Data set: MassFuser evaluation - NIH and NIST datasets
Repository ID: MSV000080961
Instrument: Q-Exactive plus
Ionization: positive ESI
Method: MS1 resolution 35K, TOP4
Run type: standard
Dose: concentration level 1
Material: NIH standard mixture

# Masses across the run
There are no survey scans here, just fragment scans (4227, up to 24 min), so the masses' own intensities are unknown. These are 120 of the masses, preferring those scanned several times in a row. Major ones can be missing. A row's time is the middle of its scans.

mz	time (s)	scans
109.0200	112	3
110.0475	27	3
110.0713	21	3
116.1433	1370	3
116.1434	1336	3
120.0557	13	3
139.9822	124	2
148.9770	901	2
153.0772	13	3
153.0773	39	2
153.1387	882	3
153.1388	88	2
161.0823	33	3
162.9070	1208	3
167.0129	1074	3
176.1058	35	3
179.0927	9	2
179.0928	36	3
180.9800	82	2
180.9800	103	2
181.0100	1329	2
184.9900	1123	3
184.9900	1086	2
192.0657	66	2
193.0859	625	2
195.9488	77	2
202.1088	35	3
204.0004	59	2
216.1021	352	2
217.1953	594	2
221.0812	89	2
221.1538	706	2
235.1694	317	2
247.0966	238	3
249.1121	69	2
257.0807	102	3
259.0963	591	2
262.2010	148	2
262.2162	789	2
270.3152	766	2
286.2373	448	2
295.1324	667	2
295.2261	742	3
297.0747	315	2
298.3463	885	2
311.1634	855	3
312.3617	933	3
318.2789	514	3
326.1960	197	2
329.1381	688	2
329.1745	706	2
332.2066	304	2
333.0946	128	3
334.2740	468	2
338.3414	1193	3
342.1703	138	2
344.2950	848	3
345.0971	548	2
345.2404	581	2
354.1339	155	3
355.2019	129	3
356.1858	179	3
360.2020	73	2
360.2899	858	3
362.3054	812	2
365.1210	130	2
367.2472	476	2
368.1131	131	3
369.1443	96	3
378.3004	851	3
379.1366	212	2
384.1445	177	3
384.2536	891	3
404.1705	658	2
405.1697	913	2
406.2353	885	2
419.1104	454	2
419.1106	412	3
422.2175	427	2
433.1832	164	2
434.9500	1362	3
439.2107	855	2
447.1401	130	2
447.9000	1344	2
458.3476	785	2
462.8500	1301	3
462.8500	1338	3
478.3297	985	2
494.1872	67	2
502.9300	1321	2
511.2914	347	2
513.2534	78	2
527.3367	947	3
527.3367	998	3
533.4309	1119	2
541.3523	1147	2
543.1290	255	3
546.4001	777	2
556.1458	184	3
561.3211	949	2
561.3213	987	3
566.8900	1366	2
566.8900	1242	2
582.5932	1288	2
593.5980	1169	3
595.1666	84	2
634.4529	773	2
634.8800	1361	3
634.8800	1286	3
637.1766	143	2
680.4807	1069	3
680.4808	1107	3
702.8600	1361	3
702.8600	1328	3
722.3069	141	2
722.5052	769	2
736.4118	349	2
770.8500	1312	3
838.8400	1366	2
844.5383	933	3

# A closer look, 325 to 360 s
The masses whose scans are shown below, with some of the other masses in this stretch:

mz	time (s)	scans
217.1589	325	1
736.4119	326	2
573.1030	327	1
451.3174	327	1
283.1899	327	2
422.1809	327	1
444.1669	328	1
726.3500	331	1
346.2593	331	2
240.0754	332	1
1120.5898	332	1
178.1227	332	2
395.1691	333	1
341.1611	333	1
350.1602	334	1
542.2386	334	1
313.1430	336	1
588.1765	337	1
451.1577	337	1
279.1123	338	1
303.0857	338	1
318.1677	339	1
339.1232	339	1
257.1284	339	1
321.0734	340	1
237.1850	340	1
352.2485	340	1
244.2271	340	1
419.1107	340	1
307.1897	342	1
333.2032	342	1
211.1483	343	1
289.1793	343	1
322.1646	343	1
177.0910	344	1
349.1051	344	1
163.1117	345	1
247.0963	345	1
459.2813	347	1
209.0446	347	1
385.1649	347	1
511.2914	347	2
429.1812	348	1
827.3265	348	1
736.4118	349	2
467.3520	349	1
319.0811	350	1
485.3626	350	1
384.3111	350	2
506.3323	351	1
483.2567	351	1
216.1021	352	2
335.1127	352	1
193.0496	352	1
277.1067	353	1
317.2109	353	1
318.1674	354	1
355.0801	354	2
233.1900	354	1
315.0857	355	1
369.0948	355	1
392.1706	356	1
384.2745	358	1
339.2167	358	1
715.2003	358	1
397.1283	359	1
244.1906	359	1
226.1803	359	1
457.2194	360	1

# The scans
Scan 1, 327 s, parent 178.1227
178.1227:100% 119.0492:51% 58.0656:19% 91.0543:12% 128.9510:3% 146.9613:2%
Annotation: Ion formula C11H16NO+; adduct and structure open. (p = 1.00). Class: Benzene and substituted derivatives.
Assigned peaks:
- 178.1227 = C11H16NO+ (precursor)
- 119.0492 = C8H7O+ (loss of C3H9N)
- 91.0543 = C7H7+ (loss of C4H9NO)
- 58.0656 = C3H8N+ (loss of C8H8O)
Structure candidates for C11H16NO [M]+, most likely first:
- (3-formylphenyl)methyl-trimethylazanium, C[N+](C)(C)Cc1cccc(C=O)c1: 0.34
- (2-formylphenyl)methyl-trimethylazanium, C[N+](C)(C)Cc1ccccc1C=O: 0.27
- trimethyl(phenacyl)azanium, C[N+](C)(C)CC(=O)c1ccccc1: 0.16
- (4-formylphenyl)methyl-trimethylazanium, C[N+](C)(C)Cc1ccc(C=O)cc1: 0.04
- not listed: 0.19

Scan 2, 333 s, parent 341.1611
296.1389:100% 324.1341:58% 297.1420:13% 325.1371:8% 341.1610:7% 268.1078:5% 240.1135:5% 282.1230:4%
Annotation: Tentative composition C18H21N4O3+. (p = 0.63).
Assigned peaks:
- 341.1610 = C18H21N4O3+ (precursor)
- 324.1341 = C18H18N3O3+ (loss of NH3)
- 296.1389 = C17H18N3O2+ (loss of CH3NO)
- 282.1230 = C16H16N3O2+ (loss of C2H5NO)
- 268.1078 = C15H14N3O2+ (loss of C3H7NO)
- 240.1135 = C14H14N3O+ (loss of C4H7NO2)

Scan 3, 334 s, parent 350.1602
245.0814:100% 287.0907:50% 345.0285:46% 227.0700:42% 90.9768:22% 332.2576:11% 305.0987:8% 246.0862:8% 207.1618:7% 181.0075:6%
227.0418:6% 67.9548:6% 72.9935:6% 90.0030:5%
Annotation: C18H24NO6+; most likely C18H20O6 as [M+NH4]+. No structure assigned. (p = 0.97). Class: Coumarins and derivatives.
Assigned peaks:
- 287.0907 = C16H15O5+
- 245.0814 = C14H13O4+ (loss of C4H11NO2)
Structure candidates for C18H20O6 [M+NH4]+, most likely first:
- CCOC1c2c(ccc3ccc(=O)oc23)OC(C)(C)C1OC(C)=O (in silico): 0.14
- not listed: 0.86

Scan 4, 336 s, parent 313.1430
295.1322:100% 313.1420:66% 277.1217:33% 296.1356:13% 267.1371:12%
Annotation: C19H21O4+; most likely C19H20O4 as [M+H]+. No structure assigned. (p = 0.92).
Assigned peaks:
- 313.1420 = C19H21O4+ (precursor)
- 295.1322 = C19H19O3+ (loss of H2O)
- 277.1217 = C19H17O2+ (loss of 2 H2O)
- 267.1371 = C18H19O2+ (loss of CH2O2)
Structure candidates for C19H20O4 [M+H]+, most likely first:
- O=C1CCCCc2ccc(O)c(c2)-c2cc(ccc2O)CC1O: 0.16
- O=C1CCc2ccc(O)c(c2)-c2cc(ccc2O)CCC(O)C1: 0.05
- not listed: 0.79

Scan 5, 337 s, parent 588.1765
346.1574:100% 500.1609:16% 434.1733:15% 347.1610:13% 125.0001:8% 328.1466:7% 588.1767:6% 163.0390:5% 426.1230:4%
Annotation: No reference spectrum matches. Ranked ion formulas (unconfirmed): C25H36NO11P2+ 0.11.

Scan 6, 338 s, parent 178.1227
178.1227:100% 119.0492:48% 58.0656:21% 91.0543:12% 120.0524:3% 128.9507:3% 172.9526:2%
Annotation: Ion formula C11H16NO+; adduct and structure open. (p = 1.00). Class: Benzene and substituted derivatives.
Assigned peaks:
- 178.1227 = C11H16NO+ (precursor)
- 119.0492 = C8H7O+ (loss of C3H9N)
- 91.0543 = C7H7+ (loss of C4H9NO)
- 58.0656 = C3H8N+ (loss of C8H8O)
Structure candidates for C11H16NO [M]+, most likely first:
- (3-formylphenyl)methyl-trimethylazanium, C[N+](C)(C)Cc1cccc(C=O)c1: 0.34
- (2-formylphenyl)methyl-trimethylazanium, C[N+](C)(C)Cc1ccccc1C=O: 0.27
- trimethyl(phenacyl)azanium, C[N+](C)(C)CC(=O)c1ccccc1: 0.16
- (4-formylphenyl)methyl-trimethylazanium, C[N+](C)(C)Cc1ccc(C=O)cc1: 0.04
- not listed: 0.19

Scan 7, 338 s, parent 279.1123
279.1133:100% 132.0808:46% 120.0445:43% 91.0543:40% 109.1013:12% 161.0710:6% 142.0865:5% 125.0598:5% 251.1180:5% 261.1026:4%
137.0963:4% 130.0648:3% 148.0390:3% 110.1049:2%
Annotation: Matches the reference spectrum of 3-benzylidene-4-methyl-1H-1,4-benzodiazepine-2,5-dione. Formula C17H14N2O2, ion [M+H]+, structure CN1C(=O)c2ccccc2NC(=O)C1=Cc1ccccc1. Isomers are not excluded. (Organoheterocyclic compounds > Benzodiazepines).
Assigned peaks:
- 279.1133 = C17H15N2O2+ (precursor)
- 261.1026 = C17H13N2O+ (loss of H2O)
- 251.1180 = C16H15N2O+ (loss of CO)
- 161.0710 = C9H9N2O+ (loss of C8H6O)
- 148.0390 = C8H6NO2+ (loss of C9H9N)
- 132.0808 = C9H10N+ (loss of C8H5NO2)
- 130.0648 = C9H8N+ (loss of C8H7NO2)
- 120.0445 = C7H6NO+ (loss of C10H9NO)
- 91.0543 = C7H7+ benzyl/tropylium

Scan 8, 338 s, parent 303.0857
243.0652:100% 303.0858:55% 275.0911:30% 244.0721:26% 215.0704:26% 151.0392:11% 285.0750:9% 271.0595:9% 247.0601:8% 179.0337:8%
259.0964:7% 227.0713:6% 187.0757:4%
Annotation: C16H15O6+; most likely C16H14O6 as [M+H]+. No structure assigned. (p = 0.90). Class: Benzopyrans.
Assigned peaks:
- 303.0858 = C16H15O6+ (precursor)
- 285.0750 = C16H13O5+ (loss of H2O)
- 275.0911 = C15H15O5+ (loss of CO)
- 271.0595 = C15H11O5+ (loss of CH4O)
- 259.0964 = C15H15O4+ (loss of CO2)
- 247.0601 = C13H11O5+ (loss of C3H4O)
- 244.0721 = C14H12O4+•
- 243.0652 = C14H11O4+ (loss of C2H4O2)
- 227.0713 = C14H11O3+ (loss of C2H4O3)
- 215.0704 = C13H11O3+ (loss of C3H4O3)
- 187.0757 = C12H11O2+ (loss of C4H4O4)
- 179.0337 = C9H7O4+ (loss of C7H8O2)
- 151.0392 = C8H7O3+ (loss of C8H8O3)

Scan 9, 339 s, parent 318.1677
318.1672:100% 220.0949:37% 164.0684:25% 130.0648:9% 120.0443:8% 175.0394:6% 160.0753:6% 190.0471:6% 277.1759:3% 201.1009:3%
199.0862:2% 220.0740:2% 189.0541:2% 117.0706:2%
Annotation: C16H25NNaO4+; most likely C16H25NO4 as [M+Na]+. No structure assigned. (p = 0.93).
Assigned peaks:
- 318.1672 = C16H25NNaO4+ (precursor)
- 220.0949 = C10H15NNaO3+ (loss of C6H10O)
- 190.0471 = C8H9NNaO3+ (loss of C8H16O)
- 164.0684 = C7H11NNaO2+ (loss of C9H14O2)
- 160.0753 = C10H10NO+
- 130.0648 = C9H8N+
- 120.0443 = C7H6NO+ (loss of C9H19NaO3)
- 117.0706 = C9H9+
Structure candidates for C16H25NO4 [M+Na]+, most likely first:
- CCC=C(C)C(O)C(C)C(=O)N1C(=O)OC2CCCCC21 (in silico): 0.14
- not listed: 0.86

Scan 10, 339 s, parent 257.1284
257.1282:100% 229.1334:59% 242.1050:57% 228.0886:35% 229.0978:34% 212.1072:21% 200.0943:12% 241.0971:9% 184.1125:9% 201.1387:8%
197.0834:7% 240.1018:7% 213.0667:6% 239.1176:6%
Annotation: Ion formula C15H17N2O2+; adduct and structure open. (p = 1.00).
Assigned peaks:
- 257.1282 = C15H17N2O2+ (precursor)
- 242.1050 = C14H14N2O2+•
- 241.0971 = C14H13N2O2+ (loss of CH4)
- 240.1018 = C15H14NO2+ (loss of NH3)
- 239.1176 = C15H15N2O+ (loss of H2O)
- 229.1334 = C14H17N2O+ (loss of CO)
- 229.0978 = C13H13N2O2+ (loss of C2H4)
- 228.0886 = C13H12N2O2+•
- 213.0667 = C12H9N2O2+ (loss of C3H8)
- 212.1072 = C14H14NO+ (loss of CH3NO)
- 201.1387 = C13H17N2+ (loss of C2O2)
- 200.0943 = C12H12N2O+•
- 197.0834 = C13H11NO+•
- 184.1125 = C13H14N+ (loss of C2H3NO2)

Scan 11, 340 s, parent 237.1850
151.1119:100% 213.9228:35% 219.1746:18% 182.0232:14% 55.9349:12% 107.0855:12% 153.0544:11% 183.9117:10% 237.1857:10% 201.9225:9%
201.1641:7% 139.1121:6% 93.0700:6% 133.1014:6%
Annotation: Ion formula C15H25O2+; adduct and structure open. (p = 1.00).
Assigned peaks:
- 237.1857 = C15H25O2+ (precursor)
- 219.1746 = C15H23O+ (loss of H2O)
- 201.1641 = C15H21+ (loss of 2 H2O)
- 151.1119 = C10H15O+ (loss of C5H10O)
- 139.1121 = C9H15O+ (loss of C6H10O)
- 133.1014 = C10H13+ (loss of C5H12O2)
- 107.0855 = C8H11+ (loss of C7H14O2)
- 93.0700 = C7H9+ (loss of C8H16O2)

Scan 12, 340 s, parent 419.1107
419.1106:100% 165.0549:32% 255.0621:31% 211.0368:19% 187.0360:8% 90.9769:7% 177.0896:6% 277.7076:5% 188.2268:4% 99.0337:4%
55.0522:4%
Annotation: C22H20NaO7+; most likely C22H20O7 as [M+Na]+. No structure assigned. (p = 0.94). Class: Azaphilones.
Assigned peaks:
- 419.1106 = C22H20NaO7+ (precursor)
- 255.0621 = C13H12NaO4+ (loss of C9H8O3)
- 211.0368 = C11H8NaO3+
- 187.0360 = C9H8NaO3+
- 165.0549 = C9H9O3+

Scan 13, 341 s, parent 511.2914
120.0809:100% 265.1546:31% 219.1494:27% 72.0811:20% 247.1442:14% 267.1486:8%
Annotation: Ion formula C28H39N4O5+; adduct and structure open. (p = 1.00). Class: Polypeptides.
Assigned peaks:
- 267.1486 = C17H19N2O+
- 265.1546 = C14H21N2O3+
- 247.1442 = C14H19N2O2+
- 219.1494 = C13H19N2O+
- 120.0809 = C8H10N+
- 72.0811 = C4H10N+

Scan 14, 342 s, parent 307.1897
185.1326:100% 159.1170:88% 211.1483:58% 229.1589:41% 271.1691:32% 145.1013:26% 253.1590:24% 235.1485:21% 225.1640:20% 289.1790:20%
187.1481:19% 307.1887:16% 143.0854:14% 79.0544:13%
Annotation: C18H27O4+; most likely C18H26O4 as [M+H]+. No structure assigned. (p = 0.84). Class: Lactones.
Assigned peaks:
- 307.1887 = C18H27O4+ (precursor)
- 289.1790 = C18H25O3+ (loss of H2O)
- 271.1691 = C18H23O2+ (loss of 2 H2O)
- 253.1590 = C18H21O+ (loss of 3 H2O)
- 235.1485 = C18H19+
- 229.1589 = C16H21O+ (loss of C2H6O3)
- 225.1640 = C17H21+
- 211.1483 = C16H19+
- 187.1481 = C14H19+ (loss of C4H8O4)
- 185.1326 = C14H17+ (loss of C4H10O4)
- 159.1170 = C12H15+ (loss of C6H12O4)
- 145.1013 = C11H13+ (loss of C7H14O4)
- 143.0854 = C11H11+ (loss of C7H16O4)
- 79.0544 = C6H7+
Structure candidates, most likely first:
- Compactin diol lactone, CC1C=CC2=CCCC(O)C2C1CCC1CC(O)CC(=O)O1 as [M+H]+: 0.44
- CC1C=C2C=CCC(CCC3CC(O)CC(=O)O3)C2C(O)C1 as [M+H]+: 0.08
- CC1C=CC2=CCCC(O)C2C1CCC(O)CC(O)CC(=O)O as [M+H-H2O]+: 0.05
- not listed: 0.43

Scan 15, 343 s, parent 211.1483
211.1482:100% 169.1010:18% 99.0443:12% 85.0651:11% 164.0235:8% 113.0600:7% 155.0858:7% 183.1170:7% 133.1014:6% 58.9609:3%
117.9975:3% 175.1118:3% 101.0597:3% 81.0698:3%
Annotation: Tentative composition C16H19+. The call may need more than this one scan.

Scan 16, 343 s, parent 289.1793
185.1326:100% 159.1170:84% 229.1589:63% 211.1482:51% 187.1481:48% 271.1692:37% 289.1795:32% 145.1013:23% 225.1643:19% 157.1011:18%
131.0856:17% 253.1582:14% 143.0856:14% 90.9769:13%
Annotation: Appears at about the same time as scan 14, and the two masses fit one molecule, C18H26O4, as [M+H]+ there and [M+H-H2O]+ here. The ion is then C18H25O3+.
Assigned peaks:
- 289.1795 = C18H25O3+ (precursor)
- 271.1692 = C18H23O2+ (loss of H2O)
- 253.1582 = C18H21O+ (loss of 2 H2O)
- 229.1589 = C16H21O+ (loss of C2H4O2)
- 225.1643 = C17H21+ (loss of CH2O2 + H2O)
- 211.1482 = C16H19+ (loss of C2H6O3)
- 187.1481 = C14H19+ (loss of C4H6O3)
- 185.1326 = C14H17+ (loss of C4H8O3)
- 159.1170 = C12H15+ (loss of C6H10O3)
- 157.1011 = C12H13+ (loss of C6H12O3)
- 145.1013 = C11H13+ (loss of C7H12O3)
- 143.0856 = C11H11+ (loss of C7H14O3)
- 131.0856 = C10H11+ (loss of C8H14O3)

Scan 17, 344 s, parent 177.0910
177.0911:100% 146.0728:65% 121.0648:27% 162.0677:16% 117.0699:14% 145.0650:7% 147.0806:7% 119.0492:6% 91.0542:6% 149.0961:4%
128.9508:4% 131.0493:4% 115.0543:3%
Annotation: Ion formula C11H13O2+; adduct and structure open. Possibly formed in the source. (p = 1.00).
Assigned peaks:
- 177.0911 = C11H13O2+ (precursor)
- 162.0677 = C10H10O2+•
- 149.0961 = C10H13O+ (loss of CO)
- 147.0806 = C10H11O+ (loss of CH2O)
- 146.0728 = C10H10O+•
- 145.0650 = C10H9O+ (loss of CH4O)
- 131.0493 = C9H7O+ (loss of C2H6O)
- 121.0648 = C8H9O+ (loss of C3H4O)
- 119.0492 = C8H7O+ (loss of C3H6O)
- 117.0699 = C9H9+ (loss of C2H4O2)
- 115.0543 = C9H7+ (loss of C2H6O2)
- 91.0542 = C7H7+ (loss of C4H6O2)

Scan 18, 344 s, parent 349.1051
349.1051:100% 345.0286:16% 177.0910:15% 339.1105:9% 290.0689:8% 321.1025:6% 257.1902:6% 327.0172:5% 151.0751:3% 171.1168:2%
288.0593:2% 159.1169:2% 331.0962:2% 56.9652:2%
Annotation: Ion formula C19H18NaO5+; adduct and structure open. Another ion of the same compound would help confirm this.

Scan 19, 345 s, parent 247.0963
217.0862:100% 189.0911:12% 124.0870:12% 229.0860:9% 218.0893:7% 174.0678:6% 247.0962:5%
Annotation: Ion formula C14H15O4+; adduct and structure open. (p = 0.99).
Assigned peaks:
- 247.0962 = C14H15O4+ (precursor)
- 229.0860 = C14H13O3+ (loss of H2O)
- 217.0862 = C13H13O3+ (loss of CH2O)
- 189.0911 = C12H13O2+ (loss of C2H2O2)

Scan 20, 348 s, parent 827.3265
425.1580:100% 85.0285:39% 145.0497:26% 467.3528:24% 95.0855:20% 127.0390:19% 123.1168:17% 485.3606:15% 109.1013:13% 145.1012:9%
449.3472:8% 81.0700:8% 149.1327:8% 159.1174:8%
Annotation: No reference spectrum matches. No confident formula. By mass alone: 159.1174 C12H15+, 149.1327 C11H17+, 145.1012 C11H13+, 145.0497 C6H9O4+, 127.0390 C6H7O3+, 123.1168 C9H15+, 109.1013 C8H13+, 95.0855 C7H11+, 85.0285 C4H5O2+, 81.0700 C6H9+.

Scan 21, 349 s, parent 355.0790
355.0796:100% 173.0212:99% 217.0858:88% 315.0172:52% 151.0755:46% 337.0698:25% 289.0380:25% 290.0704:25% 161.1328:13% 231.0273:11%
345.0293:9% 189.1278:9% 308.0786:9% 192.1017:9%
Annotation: C17H16NaO7+; most likely C17H16O7 as [M+Na]+. No structure assigned. (p = 0.97).
Assigned peaks:
- 355.0796 = C17H16NaO7+ (precursor)
- 337.0698 = C17H14NaO6+ (loss of H2O)
- 231.0273 = C10H8NaO5+ (loss of C7H8O2)
- 217.0858 = C13H13O3+ (loss of C4H3NaO4)
- 173.0212 = C8H6NaO3+ (loss of C9H10O4)
- 151.0755 = C9H11O2+
Structure candidates for C17H16O7 [M+Na]+, most likely first:
- sulochrin, COC(=O)c1cc(O)cc(OC)c1C(=O)c1c(O)cc(C)cc1O: 0.16
- COC(=O)Cc1cc(O)cc(O)c1C(=O)c1c(C)cc(O)cc1O: 0.07
- COC(=O)c1cc(OC)cc(O)c1C(=O)c1c(O)cc(C)cc1O: 0.06
- Methyl lecanorate, COC(=O)c1c(C)cc(OC(=O)c2c(C)cc(O)cc2O)cc1O: 0.03
- COC(=O)c1cc(O)cc(OC)c1C(=O)c1c(O)ccc(C)c1O: 0.03
- not listed: 0.65

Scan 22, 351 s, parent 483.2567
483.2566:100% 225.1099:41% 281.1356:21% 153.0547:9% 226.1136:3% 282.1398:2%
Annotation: C23H40NaO9+; most likely C23H40O9 as [M+Na]+. No structure assigned. (p = 0.97).
Assigned peaks:
- 483.2566 = C23H40NaO9+ (precursor)
- 281.1356 = C13H22NaO5+
- 225.1099 = C10H18NaO4+
- 153.0547 = C8H9O3+

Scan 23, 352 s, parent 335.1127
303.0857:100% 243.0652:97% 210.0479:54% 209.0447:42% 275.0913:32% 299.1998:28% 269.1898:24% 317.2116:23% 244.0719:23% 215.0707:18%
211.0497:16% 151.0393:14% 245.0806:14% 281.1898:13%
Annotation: C17H19O7+; most likely C17H18O7 as [M+H]+. No structure assigned. (p = 0.94).
Assigned peaks:
- 303.0857 = C16H15O6+ (loss of CH4O)
- 275.0913 = C15H15O5+ (loss of C2H4O2)
- 245.0806 = C14H13O4+ (loss of C3H6O3)
- 243.0652 = C14H11O4+ (loss of C3H8O3)
- 215.0707 = C13H11O3+ (loss of C4H8O4)
- 209.0447 = C10H9O5+ (loss of C7H10O2)
- 151.0393 = C8H7O3+ (loss of C9H12O4)
Structure candidates for C17H18O7 [M+H]+, most likely first:
- COC(=O)C12Oc3cc(C)cc(O)c3C(=O)C1=C(OC)CCC2O: 0.20
- not listed: 0.80

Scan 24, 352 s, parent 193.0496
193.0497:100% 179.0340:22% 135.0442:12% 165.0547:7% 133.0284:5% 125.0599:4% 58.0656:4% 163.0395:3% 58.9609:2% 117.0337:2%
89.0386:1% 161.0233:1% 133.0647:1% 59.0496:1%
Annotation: Ion formula C10H9O4+; adduct and structure open. (p = 0.99).
Assigned peaks:
- 193.0497 = C10H9O4+ (precursor)
- 179.0340 = C9H7O4+ (loss of CH2)
- 165.0547 = C9H9O3+ (loss of CO)
- 163.0395 = C9H7O3+ (loss of CH2O)
- 161.0233 = C9H5O3+ (loss of CH4O)
- 135.0442 = C8H7O2+ (loss of C2H2O2)
- 133.0284 = C8H5O2+ (loss of C2H4O2)
- 117.0337 = C8H5O+ (loss of C2H4O3)
- 89.0386 = C7H5+ (loss of C3H4O4)

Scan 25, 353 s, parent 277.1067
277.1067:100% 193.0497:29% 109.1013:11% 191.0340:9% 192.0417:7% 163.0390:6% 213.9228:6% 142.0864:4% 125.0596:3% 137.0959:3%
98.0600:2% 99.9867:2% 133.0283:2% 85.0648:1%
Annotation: C15H17O5+; most likely C15H16O5 as [M+H]+. No structure assigned. (p = 0.98). Class: Coumarins and derivatives.
Assigned peaks:
- 277.1067 = C15H17O5+ (precursor)
- 193.0497 = C10H9O4+ (loss of C5H8O)
- 192.0417 = C10H8O4+•
- 191.0340 = C10H7O4+ (loss of C5H10O)
- 163.0390 = C9H7O3+ (loss of C6H10O2)
- 137.0959 = C9H13O+ (loss of C6H4O4)
- 133.0283 = C8H5O2+ (loss of C7H12O3)
- 125.0596 = C7H9O2+ (loss of C8H8O3)
- 109.1013 = C8H13+ (loss of C7H4O5)
- 85.0648 = C5H9O+ (loss of C10H8O4)

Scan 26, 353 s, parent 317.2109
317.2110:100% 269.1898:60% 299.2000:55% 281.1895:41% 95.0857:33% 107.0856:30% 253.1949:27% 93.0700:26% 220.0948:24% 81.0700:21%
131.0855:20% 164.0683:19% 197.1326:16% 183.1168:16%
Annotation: Ion formula C20H29O3+; adduct and structure open. (p = 1.00).
Assigned peaks:
- 317.2110 = C20H29O3+ (precursor)
- 299.2000 = C20H27O2+ (loss of H2O)
- 281.1895 = C20H25O+ (loss of 2 H2O)
- 269.1898 = C19H25O+ (loss of CH4O2)
- 253.1949 = C19H25+ (loss of CH2O2 + H2O)
- 197.1326 = C15H17+ (loss of C5H12O3)
- 183.1168 = C14H15+ (loss of C6H14O3)
- 131.0855 = C10H11+ (loss of C10H18O3)
- 107.0856 = C8H11+
- 95.0857 = C7H11+
- 93.0700 = C7H9+
- 81.0700 = C6H9+

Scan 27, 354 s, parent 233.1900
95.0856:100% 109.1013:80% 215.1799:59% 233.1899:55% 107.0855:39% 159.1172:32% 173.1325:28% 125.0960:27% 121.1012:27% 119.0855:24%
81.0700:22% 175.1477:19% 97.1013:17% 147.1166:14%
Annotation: Ion formula C16H25O+; adduct and structure open. (p = 1.00).
Assigned peaks:
- 233.1899 = C16H25O+ (precursor)
- 215.1799 = C16H23+ (loss of H2O)
- 175.1477 = C13H19+ (loss of C3H6O)
- 173.1325 = C13H17+ (loss of C3H8O)
- 159.1172 = C12H15+ (loss of C4H10O)
- 147.1166 = C11H15+ (loss of C5H10O)
- 125.0960 = C8H13O+ (loss of C8H12)
- 121.1012 = C9H13+ (loss of C7H12O)
- 119.0855 = C9H11+ (loss of C7H14O)
- 109.1013 = C8H13+ (loss of C8H12O)
- 107.0855 = C8H11+ (loss of C8H14O)
- 97.1013 = C7H13+ (loss of C9H12O)
- 95.0856 = C7H11+ (loss of C9H14O)
- 81.0700 = C6H9+ (loss of C10H16O)

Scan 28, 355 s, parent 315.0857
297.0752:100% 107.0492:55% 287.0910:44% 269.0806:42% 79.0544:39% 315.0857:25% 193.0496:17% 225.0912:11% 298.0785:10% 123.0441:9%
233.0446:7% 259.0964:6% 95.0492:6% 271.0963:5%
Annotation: Ion formula C17H15O6+; adduct and structure open. (p = 1.00).
Assigned peaks:
- 315.0857 = C17H15O6+ (precursor)
- 297.0752 = C17H13O5+ (loss of H2O)
- 287.0910 = C16H15O5+ (loss of CO)
- 271.0963 = C16H15O4+ (loss of CO2)
- 269.0806 = C16H13O4+ (loss of CH2O2)
- 259.0964 = C15H15O4+ (loss of C2O2)
- 233.0446 = C12H9O5+ (loss of C5H6O)
- 225.0912 = C15H13O2+ (loss of C2H2O4)
- 193.0496 = C10H9O4+ (loss of C7H6O2)
- 123.0441 = C7H7O2+ (loss of C10H8O4)
- 107.0492 = C7H7O+
- 95.0492 = C6H7O+
- 79.0544 = C6H7+

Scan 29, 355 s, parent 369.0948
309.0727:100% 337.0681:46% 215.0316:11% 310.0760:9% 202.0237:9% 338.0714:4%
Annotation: C18H18NaO7+; most likely C18H18O7 as [M+Na]+. No structure assigned. (p = 0.96).
Assigned peaks:
- 337.0681 = C17H14NaO6+ (loss of CH4O)
- 309.0727 = C16H14NaO5+ (loss of C2H4O2)
- 215.0316 = C10H8NaO4+ (loss of C8H10O3)
Structure candidates for C18H18O7 [M+Na]+, most likely first:
- COCc1c(O)cc(C)cc1Oc1c(C)c2c(c(O)c1O)C(=O)OC2: 0.16
- not listed: 0.84

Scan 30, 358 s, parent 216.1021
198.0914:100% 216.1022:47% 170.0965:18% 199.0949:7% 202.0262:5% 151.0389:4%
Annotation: Ion formula C13H14NO2+; adduct and structure open. Possibly formed in the source. (p = 1.00).
Assigned peaks:
- 216.1022 = C13H14NO2+ (precursor)
- 198.0914 = C13H12NO+ (loss of H2O)
- 170.0965 = C12H12N+ (loss of CH2O2)

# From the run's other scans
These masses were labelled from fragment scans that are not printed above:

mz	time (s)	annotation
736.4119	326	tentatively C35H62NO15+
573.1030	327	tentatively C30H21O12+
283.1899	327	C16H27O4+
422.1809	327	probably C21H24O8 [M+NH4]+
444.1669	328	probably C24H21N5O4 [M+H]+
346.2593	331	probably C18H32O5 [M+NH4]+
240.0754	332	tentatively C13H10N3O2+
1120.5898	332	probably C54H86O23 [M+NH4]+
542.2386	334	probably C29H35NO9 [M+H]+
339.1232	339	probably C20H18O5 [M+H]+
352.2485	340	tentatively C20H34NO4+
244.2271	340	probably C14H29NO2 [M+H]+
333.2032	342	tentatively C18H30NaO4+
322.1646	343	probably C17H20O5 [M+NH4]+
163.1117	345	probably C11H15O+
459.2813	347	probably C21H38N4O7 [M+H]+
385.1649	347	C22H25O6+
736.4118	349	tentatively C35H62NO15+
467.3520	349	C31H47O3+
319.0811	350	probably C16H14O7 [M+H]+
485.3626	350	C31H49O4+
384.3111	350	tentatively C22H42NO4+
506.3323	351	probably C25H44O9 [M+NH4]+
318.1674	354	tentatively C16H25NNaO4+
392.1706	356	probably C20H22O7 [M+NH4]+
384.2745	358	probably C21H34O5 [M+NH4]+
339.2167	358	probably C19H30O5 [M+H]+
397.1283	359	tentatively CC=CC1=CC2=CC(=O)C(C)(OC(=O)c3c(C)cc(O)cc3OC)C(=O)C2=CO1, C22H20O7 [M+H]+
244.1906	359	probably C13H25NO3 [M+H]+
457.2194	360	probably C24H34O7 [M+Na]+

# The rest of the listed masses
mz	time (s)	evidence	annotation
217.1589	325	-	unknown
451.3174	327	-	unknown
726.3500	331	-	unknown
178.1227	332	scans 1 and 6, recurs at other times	C11H16NO+ (perhaps background, or a peak's tail)
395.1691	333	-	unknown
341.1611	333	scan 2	tentatively C18H21N4O3+
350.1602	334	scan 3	probably C18H20O6 [M+NH4]+
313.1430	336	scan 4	probably C19H20O4 [M+H]+
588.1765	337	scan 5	unknown
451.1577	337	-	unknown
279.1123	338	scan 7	putatively 3-benzylidene-4-methyl-1H-1,4-benzodiazepine-2,5-dione, C17H14N2O2 [M+H]+
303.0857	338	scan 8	probably C16H14O6 [M+H]+
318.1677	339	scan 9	probably C16H25NO4 [M+Na]+
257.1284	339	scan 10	C15H17N2O2+
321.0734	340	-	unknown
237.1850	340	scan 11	C15H25O2+
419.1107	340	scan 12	probably C22H20O7 [M+Na]+
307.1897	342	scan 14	probably C18H26O4 [M+H]+
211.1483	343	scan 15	tentatively C16H19+
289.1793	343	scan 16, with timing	probably [M+H-H2O]+ of the molecule that gives 307.1897 (C18H26O4)
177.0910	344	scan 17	C11H13O2+
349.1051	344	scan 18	probably C19H18NaO5+
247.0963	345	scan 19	C14H15O4+
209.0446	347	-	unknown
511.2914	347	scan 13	C28H39N4O5+
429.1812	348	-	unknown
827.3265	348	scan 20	unknown
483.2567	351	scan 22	probably C23H40O9 [M+Na]+
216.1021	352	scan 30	C13H14NO2+
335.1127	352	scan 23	probably C17H18O7 [M+H]+
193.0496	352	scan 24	C10H9O4+
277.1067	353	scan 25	probably C15H16O5 [M+H]+
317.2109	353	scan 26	C20H29O3+
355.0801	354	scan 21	probably C17H16O7 [M+Na]+
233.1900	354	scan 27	C16H25O+
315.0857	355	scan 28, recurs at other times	C17H15O6+ (perhaps background, or a peak's tail)
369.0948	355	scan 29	probably C18H18O7 [M+Na]+
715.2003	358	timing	probably [2M+Na]+ of the molecule that gives 369.0948 (C18H18O7)
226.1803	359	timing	probably [M+H-H2O]+ of the molecule that gives 244.1906 (C13H25NO3)

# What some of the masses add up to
- At 342 s, 2 masses probably come from one molecule, C18H26O4: 307.1897 [M+H]+ and 289.1793 [M+H-H2O]+.
- At 355 s, 2 masses probably come from one molecule, C18H18O7: 369.0948 [M+Na]+ and 715.2003 [2M+Na]+.
- At 359 s, 2 masses probably come from one molecule, C13H25NO3: 244.1906 [M+H]+ and 226.1803 [M+H-H2O]+.